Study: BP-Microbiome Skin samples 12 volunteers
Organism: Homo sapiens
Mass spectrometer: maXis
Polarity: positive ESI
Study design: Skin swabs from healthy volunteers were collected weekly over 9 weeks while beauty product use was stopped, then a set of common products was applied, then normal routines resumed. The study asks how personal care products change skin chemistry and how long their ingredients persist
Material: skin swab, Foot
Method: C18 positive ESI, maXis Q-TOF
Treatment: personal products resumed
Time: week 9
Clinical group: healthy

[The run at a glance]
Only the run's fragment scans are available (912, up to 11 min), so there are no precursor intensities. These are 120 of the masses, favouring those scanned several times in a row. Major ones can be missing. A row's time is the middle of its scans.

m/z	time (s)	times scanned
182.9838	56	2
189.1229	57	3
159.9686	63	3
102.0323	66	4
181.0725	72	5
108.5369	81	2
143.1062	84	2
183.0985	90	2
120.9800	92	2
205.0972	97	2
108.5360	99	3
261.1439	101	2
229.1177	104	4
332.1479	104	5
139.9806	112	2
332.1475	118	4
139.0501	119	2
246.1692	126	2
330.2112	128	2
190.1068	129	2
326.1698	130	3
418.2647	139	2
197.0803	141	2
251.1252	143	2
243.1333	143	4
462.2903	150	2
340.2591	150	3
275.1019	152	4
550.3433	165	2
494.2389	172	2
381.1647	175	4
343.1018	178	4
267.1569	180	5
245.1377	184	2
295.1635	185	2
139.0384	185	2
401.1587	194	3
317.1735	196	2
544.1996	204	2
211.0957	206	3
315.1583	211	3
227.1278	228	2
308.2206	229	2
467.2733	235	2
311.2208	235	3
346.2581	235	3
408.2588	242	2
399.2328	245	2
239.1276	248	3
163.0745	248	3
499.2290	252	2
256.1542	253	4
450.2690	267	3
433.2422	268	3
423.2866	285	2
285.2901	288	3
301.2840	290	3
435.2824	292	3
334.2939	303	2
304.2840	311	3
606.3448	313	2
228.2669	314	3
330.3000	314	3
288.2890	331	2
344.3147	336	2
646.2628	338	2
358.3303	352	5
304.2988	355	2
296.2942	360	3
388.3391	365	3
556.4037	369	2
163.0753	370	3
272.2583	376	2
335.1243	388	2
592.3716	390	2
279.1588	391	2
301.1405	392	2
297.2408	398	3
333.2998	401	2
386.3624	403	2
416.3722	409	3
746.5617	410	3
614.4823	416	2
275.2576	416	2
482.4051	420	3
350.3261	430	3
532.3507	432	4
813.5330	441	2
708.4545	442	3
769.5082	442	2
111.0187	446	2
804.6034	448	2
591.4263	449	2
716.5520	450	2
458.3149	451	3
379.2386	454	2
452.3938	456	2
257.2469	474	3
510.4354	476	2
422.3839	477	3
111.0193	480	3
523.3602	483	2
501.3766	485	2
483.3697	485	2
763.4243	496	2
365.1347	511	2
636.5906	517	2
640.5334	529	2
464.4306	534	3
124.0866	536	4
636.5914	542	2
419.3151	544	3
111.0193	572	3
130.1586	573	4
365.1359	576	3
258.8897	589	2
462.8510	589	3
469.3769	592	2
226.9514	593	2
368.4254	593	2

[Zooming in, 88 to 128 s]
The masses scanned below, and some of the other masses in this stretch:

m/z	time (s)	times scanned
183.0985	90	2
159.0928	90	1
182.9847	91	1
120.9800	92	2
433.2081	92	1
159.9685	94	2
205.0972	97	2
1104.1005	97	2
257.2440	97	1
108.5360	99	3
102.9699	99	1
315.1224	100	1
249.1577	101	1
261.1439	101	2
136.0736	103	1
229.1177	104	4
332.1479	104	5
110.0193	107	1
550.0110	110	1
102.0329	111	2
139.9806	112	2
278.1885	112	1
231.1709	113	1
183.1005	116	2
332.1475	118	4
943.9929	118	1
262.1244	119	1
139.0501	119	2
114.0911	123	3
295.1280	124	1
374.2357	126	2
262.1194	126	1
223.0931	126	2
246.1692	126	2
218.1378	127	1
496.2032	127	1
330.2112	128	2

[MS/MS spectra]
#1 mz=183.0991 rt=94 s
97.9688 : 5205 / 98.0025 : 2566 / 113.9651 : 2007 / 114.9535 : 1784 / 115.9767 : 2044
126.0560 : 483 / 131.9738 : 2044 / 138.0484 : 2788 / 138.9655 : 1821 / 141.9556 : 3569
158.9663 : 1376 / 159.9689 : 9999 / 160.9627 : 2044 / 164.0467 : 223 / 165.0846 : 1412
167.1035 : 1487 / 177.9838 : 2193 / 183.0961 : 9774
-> Likely inorganic or metal-containing ion. Estimated probability 0.80.

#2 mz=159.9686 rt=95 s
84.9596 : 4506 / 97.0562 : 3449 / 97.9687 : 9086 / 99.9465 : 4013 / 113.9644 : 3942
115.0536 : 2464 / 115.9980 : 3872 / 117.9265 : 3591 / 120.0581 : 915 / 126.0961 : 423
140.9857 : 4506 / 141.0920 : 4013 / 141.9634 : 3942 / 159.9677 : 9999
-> Losses from the precursor: C2H4O2 to 99.9465.

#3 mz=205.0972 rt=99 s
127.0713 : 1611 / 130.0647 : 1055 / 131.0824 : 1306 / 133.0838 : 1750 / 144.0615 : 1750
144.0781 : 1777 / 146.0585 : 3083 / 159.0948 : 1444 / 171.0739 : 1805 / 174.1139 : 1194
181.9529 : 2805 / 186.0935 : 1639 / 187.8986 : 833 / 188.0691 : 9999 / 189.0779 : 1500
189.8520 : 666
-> Likely formula C11H12N2O2 ([M+H]+, ion C11H13N2O2+).

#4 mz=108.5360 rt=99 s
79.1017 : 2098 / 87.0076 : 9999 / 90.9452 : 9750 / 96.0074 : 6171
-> Likely inorganic or metal-containing ion. A better scan would help confirm this. Estimated probability 0.70.

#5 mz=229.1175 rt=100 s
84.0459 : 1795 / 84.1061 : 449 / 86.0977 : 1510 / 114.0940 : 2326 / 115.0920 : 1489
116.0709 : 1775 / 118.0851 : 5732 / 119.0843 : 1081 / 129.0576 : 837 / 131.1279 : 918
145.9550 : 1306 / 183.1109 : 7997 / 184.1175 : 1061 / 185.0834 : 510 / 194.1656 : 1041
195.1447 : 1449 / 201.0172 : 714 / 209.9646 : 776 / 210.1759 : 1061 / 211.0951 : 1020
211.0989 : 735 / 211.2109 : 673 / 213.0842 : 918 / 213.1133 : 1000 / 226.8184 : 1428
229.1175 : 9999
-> Best ion formula, uncertain: C10H17N2O4+.

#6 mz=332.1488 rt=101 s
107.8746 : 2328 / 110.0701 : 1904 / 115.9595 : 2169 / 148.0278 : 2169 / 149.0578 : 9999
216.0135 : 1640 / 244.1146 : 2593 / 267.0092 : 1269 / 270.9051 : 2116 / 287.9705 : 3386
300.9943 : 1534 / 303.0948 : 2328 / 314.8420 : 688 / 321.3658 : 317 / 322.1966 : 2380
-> Best ion formula, uncertain: C18H22NO5+. A better scan would help confirm this. Some main peaks are unassigned, so the spectrum may be mixed.

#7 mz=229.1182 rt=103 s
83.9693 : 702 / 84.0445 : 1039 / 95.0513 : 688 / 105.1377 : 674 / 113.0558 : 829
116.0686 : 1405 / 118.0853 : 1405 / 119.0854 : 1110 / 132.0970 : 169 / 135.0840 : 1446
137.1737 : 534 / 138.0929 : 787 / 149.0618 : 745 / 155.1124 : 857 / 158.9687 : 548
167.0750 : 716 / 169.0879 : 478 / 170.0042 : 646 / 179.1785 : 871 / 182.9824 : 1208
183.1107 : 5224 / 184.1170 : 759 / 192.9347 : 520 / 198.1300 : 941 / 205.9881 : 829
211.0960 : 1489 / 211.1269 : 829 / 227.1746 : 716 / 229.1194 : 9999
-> Likely formula C10H16N2O4 ([M+H]+, ion C10H17N2O4+).

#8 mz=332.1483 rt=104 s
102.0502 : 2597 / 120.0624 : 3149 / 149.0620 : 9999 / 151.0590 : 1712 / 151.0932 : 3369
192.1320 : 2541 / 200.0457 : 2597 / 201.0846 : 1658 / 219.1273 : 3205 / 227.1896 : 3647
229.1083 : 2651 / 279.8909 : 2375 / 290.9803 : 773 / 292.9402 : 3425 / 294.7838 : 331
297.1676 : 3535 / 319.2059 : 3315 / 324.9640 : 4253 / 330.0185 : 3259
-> The ion is C18H22NO5+. A better scan would help confirm this. Some main peaks are unassigned, so the spectrum may be mixed.

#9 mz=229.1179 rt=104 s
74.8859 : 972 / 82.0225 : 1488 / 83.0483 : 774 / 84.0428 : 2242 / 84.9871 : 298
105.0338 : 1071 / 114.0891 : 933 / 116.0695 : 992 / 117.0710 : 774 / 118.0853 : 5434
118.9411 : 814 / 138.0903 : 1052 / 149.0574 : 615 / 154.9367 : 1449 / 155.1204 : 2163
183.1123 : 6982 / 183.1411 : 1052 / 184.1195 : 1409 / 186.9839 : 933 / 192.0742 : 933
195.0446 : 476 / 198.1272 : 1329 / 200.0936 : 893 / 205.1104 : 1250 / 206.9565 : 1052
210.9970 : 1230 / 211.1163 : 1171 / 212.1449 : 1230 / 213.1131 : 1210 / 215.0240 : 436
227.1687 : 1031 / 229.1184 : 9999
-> [M+H]+ of C10H16N2O4; a weak lead is Pyroglutamylvaline, CC(C)C(NC(=O)C1CCC(=O)N1)C(=O)O or something close to it.

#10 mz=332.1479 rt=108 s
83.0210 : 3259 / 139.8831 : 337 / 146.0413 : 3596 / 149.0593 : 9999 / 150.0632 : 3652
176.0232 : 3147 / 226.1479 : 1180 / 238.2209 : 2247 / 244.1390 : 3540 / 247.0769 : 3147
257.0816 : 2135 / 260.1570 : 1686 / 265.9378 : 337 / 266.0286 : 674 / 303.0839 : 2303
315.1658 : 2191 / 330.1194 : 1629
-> The ion is C18H22NO5+. A better scan would help confirm this. Some main peaks are unassigned, so the spectrum may be mixed.

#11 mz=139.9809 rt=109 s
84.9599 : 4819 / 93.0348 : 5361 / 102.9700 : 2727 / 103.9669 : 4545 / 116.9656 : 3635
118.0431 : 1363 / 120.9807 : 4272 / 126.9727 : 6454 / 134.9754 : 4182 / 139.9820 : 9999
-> Likely inorganic or metal-containing ion. A better scan would help confirm this. Estimated probability 0.74.

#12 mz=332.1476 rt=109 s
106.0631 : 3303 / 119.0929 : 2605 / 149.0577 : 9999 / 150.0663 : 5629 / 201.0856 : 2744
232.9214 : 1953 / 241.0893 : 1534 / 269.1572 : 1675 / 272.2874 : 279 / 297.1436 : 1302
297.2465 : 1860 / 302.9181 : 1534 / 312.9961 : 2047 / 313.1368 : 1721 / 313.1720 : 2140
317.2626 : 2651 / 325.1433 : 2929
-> The ion is C18H22NO5+. A better scan would help confirm this. Some main peaks are unassigned, so the spectrum may be mixed.

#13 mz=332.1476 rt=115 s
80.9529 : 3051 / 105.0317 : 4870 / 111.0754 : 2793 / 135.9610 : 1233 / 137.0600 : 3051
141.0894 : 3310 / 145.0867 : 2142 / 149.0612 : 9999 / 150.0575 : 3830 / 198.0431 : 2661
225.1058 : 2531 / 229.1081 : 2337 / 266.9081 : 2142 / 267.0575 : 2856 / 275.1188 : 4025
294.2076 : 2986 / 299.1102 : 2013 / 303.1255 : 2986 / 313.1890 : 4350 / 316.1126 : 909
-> Best ion formula, uncertain: C18H22NO5+. A better scan would help confirm this. Some main peaks are unassigned, so the spectrum may be mixed.

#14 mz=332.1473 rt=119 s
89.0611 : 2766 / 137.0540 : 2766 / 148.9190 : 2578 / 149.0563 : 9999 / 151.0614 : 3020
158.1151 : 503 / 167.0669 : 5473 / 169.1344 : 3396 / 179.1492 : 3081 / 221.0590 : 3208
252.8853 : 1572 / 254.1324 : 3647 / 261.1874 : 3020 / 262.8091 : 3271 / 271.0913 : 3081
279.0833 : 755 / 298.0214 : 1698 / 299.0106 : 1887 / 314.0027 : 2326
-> Best ion formula, uncertain: C18H22NO5+. A better scan would help confirm this. Some main peaks are unassigned, so the spectrum may be mixed.

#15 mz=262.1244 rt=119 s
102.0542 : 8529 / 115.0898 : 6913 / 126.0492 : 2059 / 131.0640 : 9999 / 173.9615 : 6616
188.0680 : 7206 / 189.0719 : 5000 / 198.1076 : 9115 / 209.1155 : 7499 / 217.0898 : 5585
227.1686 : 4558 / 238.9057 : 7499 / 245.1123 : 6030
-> Losses from the precursor: CH2O2 + H2O to 198.1076.

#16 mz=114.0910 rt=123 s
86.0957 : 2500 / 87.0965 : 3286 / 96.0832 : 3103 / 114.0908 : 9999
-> Likely formula C6H11NO ([M+H]+, ion C6H12NO+).

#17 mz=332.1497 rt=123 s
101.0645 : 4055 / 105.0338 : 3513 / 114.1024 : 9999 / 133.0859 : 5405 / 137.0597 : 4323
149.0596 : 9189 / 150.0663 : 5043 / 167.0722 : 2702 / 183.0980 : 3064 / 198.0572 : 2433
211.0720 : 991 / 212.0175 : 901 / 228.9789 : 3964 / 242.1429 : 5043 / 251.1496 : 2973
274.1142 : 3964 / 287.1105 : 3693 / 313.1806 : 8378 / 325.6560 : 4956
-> Best ion formula, uncertain: C18H22NO5+. A better scan would help confirm this.

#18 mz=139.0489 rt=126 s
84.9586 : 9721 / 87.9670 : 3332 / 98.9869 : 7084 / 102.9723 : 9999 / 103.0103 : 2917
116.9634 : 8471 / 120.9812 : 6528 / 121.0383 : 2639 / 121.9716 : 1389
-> The ion is C6H7N2O2+. A better scan would help confirm this. Some main peaks are unassigned, so the spectrum may be mixed.

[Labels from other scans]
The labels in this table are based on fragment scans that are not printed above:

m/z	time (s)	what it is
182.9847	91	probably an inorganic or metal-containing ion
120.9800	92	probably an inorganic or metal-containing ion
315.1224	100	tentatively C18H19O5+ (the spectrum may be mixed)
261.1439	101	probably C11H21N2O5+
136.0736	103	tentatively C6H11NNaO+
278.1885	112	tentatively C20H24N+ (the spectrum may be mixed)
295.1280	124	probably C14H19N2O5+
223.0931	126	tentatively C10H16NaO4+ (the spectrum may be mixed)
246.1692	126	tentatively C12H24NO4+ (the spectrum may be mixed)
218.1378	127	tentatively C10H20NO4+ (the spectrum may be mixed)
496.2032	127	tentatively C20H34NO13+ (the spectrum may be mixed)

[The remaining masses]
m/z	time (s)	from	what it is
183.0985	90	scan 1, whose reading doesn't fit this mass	no label
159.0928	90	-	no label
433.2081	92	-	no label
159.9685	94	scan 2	no label
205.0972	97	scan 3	probably C11H12N2O2 [M+H]+
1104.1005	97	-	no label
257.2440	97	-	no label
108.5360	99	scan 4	probably an inorganic or metal-containing ion
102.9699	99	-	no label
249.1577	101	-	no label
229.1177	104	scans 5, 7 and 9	tentatively Pyroglutamylvaline or an isomer, C10H16N2O4 [M+H]+
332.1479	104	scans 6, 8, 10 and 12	tentatively C18H22NO5+ (the spectrum may be mixed)
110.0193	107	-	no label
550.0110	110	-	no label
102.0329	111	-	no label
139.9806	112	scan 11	probably an inorganic or metal-containing ion
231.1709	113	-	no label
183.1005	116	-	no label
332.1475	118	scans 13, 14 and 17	tentatively C18H22NO5+ (the spectrum may be mixed)
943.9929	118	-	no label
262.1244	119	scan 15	no label
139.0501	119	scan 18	probably C6H7N2O2+ (the spectrum may be mixed)
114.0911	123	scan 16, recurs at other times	probably C6H11NO [M+H]+ (perhaps background, or a peak's tail)
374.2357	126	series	likely a PEG-type polymer or detergent, one of a series 44.026 Da apart in neutral mass
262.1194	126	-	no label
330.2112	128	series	likely a PEG-type polymer or detergent, one of a series 44.026 Da apart in neutral mass